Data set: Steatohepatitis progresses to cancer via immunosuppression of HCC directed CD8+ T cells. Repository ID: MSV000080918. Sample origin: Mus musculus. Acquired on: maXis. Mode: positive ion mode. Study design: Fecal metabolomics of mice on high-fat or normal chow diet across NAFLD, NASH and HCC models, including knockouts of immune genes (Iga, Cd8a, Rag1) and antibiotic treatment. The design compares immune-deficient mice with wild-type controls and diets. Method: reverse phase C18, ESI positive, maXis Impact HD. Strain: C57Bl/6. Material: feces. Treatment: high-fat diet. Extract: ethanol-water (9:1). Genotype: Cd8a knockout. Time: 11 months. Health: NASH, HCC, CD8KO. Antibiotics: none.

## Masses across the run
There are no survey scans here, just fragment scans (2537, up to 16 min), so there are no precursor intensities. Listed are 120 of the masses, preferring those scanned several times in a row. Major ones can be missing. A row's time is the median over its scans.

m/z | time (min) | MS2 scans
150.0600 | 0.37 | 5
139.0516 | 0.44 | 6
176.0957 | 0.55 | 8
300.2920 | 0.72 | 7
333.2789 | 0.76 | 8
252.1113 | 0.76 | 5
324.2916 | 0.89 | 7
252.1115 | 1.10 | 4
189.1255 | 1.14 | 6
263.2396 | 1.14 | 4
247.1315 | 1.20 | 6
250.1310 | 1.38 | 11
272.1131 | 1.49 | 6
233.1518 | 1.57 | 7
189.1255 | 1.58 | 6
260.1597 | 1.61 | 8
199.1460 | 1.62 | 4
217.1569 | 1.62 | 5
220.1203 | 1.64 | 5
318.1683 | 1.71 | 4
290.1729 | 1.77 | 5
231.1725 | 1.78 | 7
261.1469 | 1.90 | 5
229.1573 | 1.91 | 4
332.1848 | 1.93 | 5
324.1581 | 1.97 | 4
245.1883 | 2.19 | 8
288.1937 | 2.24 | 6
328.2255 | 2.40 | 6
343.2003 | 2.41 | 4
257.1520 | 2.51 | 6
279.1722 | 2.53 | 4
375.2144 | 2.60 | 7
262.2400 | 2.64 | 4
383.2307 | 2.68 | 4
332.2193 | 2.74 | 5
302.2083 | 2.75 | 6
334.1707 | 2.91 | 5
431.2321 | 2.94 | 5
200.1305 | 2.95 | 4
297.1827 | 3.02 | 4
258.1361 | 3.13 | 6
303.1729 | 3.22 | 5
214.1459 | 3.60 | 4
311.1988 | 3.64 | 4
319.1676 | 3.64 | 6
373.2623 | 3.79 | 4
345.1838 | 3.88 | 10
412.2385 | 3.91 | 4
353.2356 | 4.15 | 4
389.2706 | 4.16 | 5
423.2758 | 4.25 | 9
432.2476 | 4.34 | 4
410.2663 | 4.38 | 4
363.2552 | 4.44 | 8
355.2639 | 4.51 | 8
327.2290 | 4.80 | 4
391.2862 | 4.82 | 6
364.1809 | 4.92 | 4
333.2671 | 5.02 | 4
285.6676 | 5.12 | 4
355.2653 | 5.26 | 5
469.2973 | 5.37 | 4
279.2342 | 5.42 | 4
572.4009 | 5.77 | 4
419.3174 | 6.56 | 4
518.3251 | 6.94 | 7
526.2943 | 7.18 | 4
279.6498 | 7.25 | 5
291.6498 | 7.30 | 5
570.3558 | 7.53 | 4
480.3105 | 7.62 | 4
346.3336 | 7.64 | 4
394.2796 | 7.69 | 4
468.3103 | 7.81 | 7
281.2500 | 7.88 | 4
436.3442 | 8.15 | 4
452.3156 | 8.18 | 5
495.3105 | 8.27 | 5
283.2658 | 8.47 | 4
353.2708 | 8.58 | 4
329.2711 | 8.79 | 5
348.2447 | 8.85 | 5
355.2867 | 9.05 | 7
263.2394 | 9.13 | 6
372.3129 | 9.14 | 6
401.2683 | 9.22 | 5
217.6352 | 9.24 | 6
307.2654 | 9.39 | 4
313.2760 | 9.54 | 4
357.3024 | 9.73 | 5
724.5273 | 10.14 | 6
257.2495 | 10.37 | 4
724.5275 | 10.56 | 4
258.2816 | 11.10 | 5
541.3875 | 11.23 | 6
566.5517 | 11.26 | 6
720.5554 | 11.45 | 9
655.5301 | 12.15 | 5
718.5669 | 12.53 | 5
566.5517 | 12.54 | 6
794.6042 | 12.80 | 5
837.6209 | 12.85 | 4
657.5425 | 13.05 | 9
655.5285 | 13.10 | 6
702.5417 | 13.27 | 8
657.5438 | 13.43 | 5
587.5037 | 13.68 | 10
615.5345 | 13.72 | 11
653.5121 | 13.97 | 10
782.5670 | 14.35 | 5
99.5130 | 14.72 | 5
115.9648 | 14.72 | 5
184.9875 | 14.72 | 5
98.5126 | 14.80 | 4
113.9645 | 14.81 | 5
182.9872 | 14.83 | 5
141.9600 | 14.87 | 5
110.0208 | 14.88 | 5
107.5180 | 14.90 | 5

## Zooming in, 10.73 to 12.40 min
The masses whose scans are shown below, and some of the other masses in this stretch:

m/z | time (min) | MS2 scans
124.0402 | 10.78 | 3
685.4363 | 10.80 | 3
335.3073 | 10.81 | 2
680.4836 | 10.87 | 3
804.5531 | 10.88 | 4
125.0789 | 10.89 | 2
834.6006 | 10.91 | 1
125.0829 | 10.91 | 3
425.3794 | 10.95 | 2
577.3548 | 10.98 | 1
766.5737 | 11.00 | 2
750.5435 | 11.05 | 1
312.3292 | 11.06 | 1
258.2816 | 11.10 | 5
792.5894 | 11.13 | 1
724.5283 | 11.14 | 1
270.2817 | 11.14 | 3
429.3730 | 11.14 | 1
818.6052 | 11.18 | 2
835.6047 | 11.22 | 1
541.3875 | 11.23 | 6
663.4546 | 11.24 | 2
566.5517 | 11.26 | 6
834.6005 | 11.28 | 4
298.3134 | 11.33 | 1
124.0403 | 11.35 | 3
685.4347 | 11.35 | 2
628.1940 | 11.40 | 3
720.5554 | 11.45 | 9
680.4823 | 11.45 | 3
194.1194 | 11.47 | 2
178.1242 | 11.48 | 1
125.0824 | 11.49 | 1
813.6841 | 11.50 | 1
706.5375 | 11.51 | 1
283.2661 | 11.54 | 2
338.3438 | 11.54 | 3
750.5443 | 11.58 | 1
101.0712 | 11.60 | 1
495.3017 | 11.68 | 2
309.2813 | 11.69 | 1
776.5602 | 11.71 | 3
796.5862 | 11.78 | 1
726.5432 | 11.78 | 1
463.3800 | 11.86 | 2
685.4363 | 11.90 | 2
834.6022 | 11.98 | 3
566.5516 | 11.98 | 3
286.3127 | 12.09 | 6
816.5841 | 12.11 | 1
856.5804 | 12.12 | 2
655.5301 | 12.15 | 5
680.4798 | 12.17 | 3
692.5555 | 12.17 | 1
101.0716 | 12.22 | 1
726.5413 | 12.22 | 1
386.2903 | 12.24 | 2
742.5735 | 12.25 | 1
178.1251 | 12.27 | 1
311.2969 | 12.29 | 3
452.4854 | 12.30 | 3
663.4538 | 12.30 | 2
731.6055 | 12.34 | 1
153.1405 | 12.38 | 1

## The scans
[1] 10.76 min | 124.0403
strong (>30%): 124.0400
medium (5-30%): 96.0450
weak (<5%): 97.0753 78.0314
Best ion formula, uncertain: C6H6NO2+.

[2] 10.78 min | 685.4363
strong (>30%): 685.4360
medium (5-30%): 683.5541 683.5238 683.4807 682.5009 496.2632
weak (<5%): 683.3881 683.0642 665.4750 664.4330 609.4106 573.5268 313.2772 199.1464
Best ion formula, uncertain: C42H63NaO4P+. Another ion of the same compound would help confirm this.

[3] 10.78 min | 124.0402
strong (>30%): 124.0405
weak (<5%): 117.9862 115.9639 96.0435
Best ion formula, uncertain: C6H6NO2+.

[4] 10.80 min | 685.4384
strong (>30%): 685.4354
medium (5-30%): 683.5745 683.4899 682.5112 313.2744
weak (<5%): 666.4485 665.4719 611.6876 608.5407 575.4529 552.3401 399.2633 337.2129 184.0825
Best ion formula, uncertain: C42H63NaO4P+. Another ion of the same compound would help confirm this.

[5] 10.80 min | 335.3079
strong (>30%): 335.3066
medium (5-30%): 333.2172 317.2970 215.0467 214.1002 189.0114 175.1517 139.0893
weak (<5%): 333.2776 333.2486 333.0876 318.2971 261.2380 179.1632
Best ion formula, uncertain: C21H39N2O+. A better scan would help confirm this.

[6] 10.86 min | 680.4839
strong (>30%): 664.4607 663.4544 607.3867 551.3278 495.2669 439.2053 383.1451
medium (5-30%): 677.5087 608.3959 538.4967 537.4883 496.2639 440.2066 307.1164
Likely Tris(2,4-di-tert-butylphenyl)phosphate, CC(C)(C)c1ccc(OP(=O)(Oc2ccc(C(C)(C)C)cc2C(C)(C)C)Oc2ccc(C(C)(C)C)cc2C(C)(C)C)c(C(C)(C)C)c1 (C42H63O4P, [M+NH4]+).
Structure candidates for C42H63O4P [M+NH4]+, most likely first:
- 79% Tris(2,4-di-tert-butylphenyl)phosphate, CC(C)(C)c1ccc(OP(=O)(Oc2ccc(C(C)(C)C)cc2C(C)(C)C)Oc2ccc(C(C)(C)C)cc2C(C)(C)C)c(C(C)(C)C)c1
- 21% other
Fragment ions:
- 383.1451 C22H24O4P+
- 439.2053 C26H32O4P+
- 495.2669 C30H40O4P+ (loss of C12H27N)
- 496.2639 C29H39NO4P+ (loss of C13H28)
- 538.4967 C37H64NO+ (loss of C5H3O3P)
- 551.3278 C34H48O4P+ (loss of C8H19N)
- 663.4544 C42H64O4P+ (loss of NH3)

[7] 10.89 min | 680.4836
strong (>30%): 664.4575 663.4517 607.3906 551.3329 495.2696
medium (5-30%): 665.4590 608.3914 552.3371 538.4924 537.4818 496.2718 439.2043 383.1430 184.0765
Best ion formula, uncertain: C42H67NO4P+.
Fragment ions:
- 184.0765 C12H10NO+
- 383.1430 C22H24O4P+
- 439.2043 C26H32O4P+
- 495.2696 C30H40O4P+ (loss of C12H27N)
- 551.3329 C34H48O4P+ (loss of C8H19N)
- 607.3906 C38H56O4P+ (loss of C4H11N)
- 663.4517 C42H64O4P+ (loss of NH3)

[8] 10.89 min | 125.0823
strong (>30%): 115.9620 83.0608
Likely formula C5H8N4 ([M+H]+, ion C5H9N4+).

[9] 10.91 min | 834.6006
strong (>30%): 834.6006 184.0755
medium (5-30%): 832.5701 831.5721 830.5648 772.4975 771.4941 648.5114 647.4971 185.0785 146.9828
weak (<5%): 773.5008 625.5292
Likely the lipid PC 40:6 (C48H84NO8P, [M+H]+).
Fragment ions:
- 648.5114 C39H71NO4P+ (loss of C9H14O4)
- 834.6006 precursor

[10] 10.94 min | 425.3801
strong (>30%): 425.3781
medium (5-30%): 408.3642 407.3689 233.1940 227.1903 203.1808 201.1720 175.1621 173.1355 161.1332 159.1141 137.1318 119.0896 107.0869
Best ion formula, uncertain: C30H49O+.

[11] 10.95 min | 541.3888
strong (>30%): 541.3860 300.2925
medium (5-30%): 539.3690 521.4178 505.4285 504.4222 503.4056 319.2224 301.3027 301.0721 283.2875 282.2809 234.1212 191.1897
Best ion formula, uncertain: C34H53O5+. A better scan would help confirm this.

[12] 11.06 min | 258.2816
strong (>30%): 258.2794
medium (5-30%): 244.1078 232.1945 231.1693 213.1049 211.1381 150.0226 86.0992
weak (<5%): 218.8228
Ion formula C16H36NO+; adduct and structure open. A better scan would help confirm this.

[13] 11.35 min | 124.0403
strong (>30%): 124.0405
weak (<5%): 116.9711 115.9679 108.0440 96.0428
Best ion formula, uncertain: C6H6NO2+.

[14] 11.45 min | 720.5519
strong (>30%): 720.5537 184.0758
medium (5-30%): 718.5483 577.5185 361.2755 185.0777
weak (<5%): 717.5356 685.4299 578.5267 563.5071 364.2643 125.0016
Level 3: PC 31:0 | C39H78NO8P | [M+H]+.
Fragment ions:
- 125.0016 C2H6O4P+
- 361.2755 C23H37O3+
- 578.5267 C33H73NO4P+ (loss of C6H6O4)

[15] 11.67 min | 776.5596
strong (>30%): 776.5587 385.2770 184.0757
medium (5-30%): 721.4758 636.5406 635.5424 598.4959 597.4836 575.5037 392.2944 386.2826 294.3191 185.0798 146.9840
Ion formula C45H79NO7P+; adduct and structure open.
Fragment ions:
- 146.9840 C4H4O4P+
- 294.3191 C20H40N+
- 385.2770 C25H37O3+
- 575.5037 C37H67O4+
- 635.5424 C43H71O3+ (loss of C2H8NO4P)
- 776.5587 precursor

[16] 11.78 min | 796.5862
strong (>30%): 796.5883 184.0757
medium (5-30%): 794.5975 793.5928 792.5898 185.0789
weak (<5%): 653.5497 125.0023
Ion formula C45H83NO8P+; adduct and structure open.

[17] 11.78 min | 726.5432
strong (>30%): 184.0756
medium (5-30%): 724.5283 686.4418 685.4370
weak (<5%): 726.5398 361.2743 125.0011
Best ion formula, uncertain: C39H78NNaO7P+. Another ion of the same compound would help confirm this.

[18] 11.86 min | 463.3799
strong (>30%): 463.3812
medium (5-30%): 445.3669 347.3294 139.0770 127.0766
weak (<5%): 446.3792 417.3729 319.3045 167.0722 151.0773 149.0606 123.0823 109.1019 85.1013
Ion formula C29H51O4+; adduct and structure open.
Fragment ions:
- 85.1013 C6H13+
- 109.1019 C8H13+
- 123.0823 C8H11O+
- 127.0766 C7H11O2+
- 139.0770 C8H11O2+
- 149.0606 C9H9O2+
- 151.0773 C9H11O2+
- 167.0722 C9H11O3+
- 347.3294 C24H43O+ (loss of C5H8O3)
- 417.3729 C28H49O2+ (loss of CH2O2)
- 445.3669 C29H49O3+ (loss of H2O)
- 463.3812 precursor

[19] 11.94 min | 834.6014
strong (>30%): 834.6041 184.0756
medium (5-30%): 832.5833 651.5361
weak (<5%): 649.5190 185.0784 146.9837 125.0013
Lipid PC 40:6 (C48H84NO8P, [M+H]+); chains and positions are not fixed.
Fragment ions:
- 146.9837 C4H4O4P+
- 834.6041 precursor

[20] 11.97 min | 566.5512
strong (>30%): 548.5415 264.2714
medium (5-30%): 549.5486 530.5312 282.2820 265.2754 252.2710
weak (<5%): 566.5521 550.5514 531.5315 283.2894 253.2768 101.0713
Cer 18:1;O2/18:0, C36H71NO3, [M+H]+; ceramide by its class-specific fragments. Double-bond positions are not determined.
Fragment ions:
- 252.2710 C17H34N+
- 264.2714 C18H34N+
- 282.2820 C18H36NO+
- 530.5312 C36H68NO+ (loss of 2 H2O)
- 548.5415 C36H70NO2+ (loss of H2O)
- 566.5521 precursor

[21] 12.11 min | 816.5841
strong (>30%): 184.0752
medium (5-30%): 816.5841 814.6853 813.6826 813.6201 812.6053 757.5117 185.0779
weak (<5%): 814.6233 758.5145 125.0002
Best ion formula, uncertain: C46H84NNaO7P+. A better scan would help confirm this.
Fragment ions:
- 757.5117 C43H75NaO7P+ (loss of C3H9N)
- 816.5841 precursor

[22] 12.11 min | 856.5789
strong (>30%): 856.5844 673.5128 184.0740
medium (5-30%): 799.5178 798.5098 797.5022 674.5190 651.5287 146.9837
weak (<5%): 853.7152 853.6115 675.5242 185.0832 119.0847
Ion formula C48H84NNaO8P+; adduct and structure open.
Fragment ions:
- 185.0832 C9H13O4+
- 798.5098 C44H74NNaO8P+ (loss of C4H10)
- 856.5844 precursor

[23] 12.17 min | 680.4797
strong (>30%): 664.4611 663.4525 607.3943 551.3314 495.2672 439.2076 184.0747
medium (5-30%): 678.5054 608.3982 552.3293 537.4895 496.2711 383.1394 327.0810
Ion formula C42H67NO4P+; adduct and structure open.
Fragment ions:
- 184.0747 C5H15NO4P+
- 383.1394 C22H24O4P+
- 439.2076 C26H32O4P+
- 495.2672 C30H40O4P+ (loss of C12H27N)
- 551.3314 C34H48O4P+ (loss of C8H19N)
- 552.3293 C33H47NO4P+ (loss of C9H20)
- 607.3943 C38H56O4P+ (loss of C4H11N)
- 663.4525 C42H64O4P+ (loss of NH3)

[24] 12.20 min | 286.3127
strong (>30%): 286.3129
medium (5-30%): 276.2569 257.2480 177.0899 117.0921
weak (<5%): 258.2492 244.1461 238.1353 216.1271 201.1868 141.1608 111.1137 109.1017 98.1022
Best ion formula, uncertain: C18H40NO+. A better scan would help confirm this.

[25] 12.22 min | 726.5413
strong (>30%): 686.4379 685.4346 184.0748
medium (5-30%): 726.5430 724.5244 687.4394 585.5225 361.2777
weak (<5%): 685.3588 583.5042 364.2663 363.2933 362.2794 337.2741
The ion is best explained as C41H77NO7P+.
Fragment ions:
- 337.2741 C21H37O3+
- 726.5430 precursor

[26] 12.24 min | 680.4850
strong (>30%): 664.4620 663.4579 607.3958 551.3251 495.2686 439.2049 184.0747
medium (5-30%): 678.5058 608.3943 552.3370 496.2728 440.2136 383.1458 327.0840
Best ion formula, uncertain: C42H67NO4P+.
Fragment ions:
- 184.0747 C5H15NO4P+
- 383.1458 C22H24O4P+
- 439.2049 C26H32O4P+
- 495.2686 C30H40O4P+ (loss of C12H27N)
- 607.3958 C38H56O4P+ (loss of C4H11N)
- 608.3943 C37H55NO4P+ (loss of C5H12)
- 663.4579 C42H64O4P+ (loss of NH3)

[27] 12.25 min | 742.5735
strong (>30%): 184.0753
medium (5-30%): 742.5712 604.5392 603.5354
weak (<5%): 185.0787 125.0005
ether phosphatidylcholine; PC O-34:3; C42H80NO7P; [M+H]+.
Fragment ions:
- 603.5354 C39H71O4+ (loss of C3H10NO3P)
- 742.5712 precursor

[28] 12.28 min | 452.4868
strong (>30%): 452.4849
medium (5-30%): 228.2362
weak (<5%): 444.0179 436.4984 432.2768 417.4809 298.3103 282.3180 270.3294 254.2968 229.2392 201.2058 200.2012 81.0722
Best ion formula, uncertain: C30H62NO+. A better scan would help confirm this.

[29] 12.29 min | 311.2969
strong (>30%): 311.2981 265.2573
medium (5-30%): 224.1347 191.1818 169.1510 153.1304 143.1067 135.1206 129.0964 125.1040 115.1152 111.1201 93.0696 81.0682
Best ion formula, uncertain: C20H39O2+. Possibly formed in the source. Much of the strong signal is not assigned to this ion.

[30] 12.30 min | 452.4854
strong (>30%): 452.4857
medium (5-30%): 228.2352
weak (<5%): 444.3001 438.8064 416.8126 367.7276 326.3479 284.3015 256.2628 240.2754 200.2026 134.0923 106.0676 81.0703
Best ion formula, uncertain: C30H62NO+. A better scan would help confirm this.

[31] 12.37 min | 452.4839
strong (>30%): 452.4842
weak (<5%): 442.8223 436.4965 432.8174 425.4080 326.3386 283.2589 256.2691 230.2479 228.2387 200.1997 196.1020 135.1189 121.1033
Best ion formula, uncertain: C30H62NO+. A better scan would help confirm this.

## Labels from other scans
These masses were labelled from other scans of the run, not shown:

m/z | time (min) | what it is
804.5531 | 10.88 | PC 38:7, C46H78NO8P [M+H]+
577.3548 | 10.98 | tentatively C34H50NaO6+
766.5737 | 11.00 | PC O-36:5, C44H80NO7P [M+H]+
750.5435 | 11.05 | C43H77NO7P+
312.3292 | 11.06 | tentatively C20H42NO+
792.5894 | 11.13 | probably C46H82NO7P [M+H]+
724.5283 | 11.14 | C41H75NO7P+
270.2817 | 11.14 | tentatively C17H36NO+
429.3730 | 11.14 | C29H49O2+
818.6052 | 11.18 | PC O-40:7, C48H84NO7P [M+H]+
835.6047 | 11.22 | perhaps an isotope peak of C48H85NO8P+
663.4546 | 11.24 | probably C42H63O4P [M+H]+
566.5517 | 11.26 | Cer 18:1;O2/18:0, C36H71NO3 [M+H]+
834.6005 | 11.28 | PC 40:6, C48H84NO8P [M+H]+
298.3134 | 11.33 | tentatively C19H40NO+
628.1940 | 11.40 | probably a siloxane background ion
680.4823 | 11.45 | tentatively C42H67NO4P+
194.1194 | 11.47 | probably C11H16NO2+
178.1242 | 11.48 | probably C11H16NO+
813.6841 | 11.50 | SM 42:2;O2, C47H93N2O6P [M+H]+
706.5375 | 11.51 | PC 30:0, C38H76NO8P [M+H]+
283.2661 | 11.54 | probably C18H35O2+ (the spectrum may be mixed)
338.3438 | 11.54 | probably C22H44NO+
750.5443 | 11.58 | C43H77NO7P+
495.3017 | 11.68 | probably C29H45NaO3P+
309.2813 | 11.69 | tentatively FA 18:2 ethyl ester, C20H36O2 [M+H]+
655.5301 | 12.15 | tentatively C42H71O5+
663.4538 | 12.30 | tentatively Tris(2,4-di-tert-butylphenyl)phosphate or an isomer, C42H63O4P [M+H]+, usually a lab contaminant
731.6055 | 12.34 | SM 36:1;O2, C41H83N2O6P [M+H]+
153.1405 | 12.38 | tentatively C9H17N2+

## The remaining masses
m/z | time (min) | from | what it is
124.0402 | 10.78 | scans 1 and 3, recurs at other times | tentatively C6H6NO2+ (perhaps background, or a peak's tail)
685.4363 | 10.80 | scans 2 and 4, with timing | probably [M+Na]+ of the molecule that gives 680.4836 (likely Tris(2,4-di-tert-butylphenyl)phosphate), usually a lab contaminant
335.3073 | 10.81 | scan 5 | tentatively C21H39N2O+
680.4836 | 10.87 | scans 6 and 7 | likely Tris(2,4-di-tert-butylphenyl)phosphate, C42H63O4P [M+NH4]+, usually a lab contaminant
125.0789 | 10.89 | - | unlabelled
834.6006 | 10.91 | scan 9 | likely PC 40:6, C48H84NO8P [M+H]+
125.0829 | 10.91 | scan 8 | probably C5H8N4 [M+H]+
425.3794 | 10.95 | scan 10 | tentatively C30H49O+
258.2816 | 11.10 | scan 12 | probably C16H36NO+
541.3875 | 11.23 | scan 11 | tentatively C34H53O5+
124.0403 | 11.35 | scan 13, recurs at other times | tentatively C6H6NO2+ (perhaps background, or a peak's tail)
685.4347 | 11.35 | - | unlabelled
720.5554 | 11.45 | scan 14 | PC 31:0, C39H78NO8P [M+H]+
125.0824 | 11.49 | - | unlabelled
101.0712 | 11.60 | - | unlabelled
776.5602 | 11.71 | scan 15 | C45H79NO7P+
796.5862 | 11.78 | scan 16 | C45H83NO8P+
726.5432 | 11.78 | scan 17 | tentatively C39H78NNaO7P+
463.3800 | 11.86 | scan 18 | C29H51O4+
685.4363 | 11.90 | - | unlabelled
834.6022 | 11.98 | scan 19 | PC 40:6, C48H84NO8P [M+H]+
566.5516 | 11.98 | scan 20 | Cer 18:1;O2/18:0, C36H71NO3 [M+H]+
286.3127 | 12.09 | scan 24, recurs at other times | tentatively C18H40NO+ (perhaps background, or a peak's tail)
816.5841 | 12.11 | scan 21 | tentatively C46H84NNaO7P+
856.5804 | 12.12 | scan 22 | C48H84NNaO8P+
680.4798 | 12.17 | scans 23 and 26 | C42H67NO4P+
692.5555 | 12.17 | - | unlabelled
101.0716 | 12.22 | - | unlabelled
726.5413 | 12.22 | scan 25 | C41H77NO7P+
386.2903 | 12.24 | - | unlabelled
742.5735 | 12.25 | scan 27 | PC O-34:3, C42H80NO7P [M+H]+
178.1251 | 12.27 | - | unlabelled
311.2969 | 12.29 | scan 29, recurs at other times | tentatively C20H39O2+ (the spectrum may be mixed) (perhaps background, or a peak's tail)
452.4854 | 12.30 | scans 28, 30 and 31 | tentatively C30H62NO+

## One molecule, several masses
- At 10.87 min, 2 masses probably come from one molecule, likely Tris(2,4-di-tert-butylphenyl)phosphate (C42H63O4P), usually a lab contaminant: 680.4836 [M+NH4]+ and 685.4363 [M+Na]+.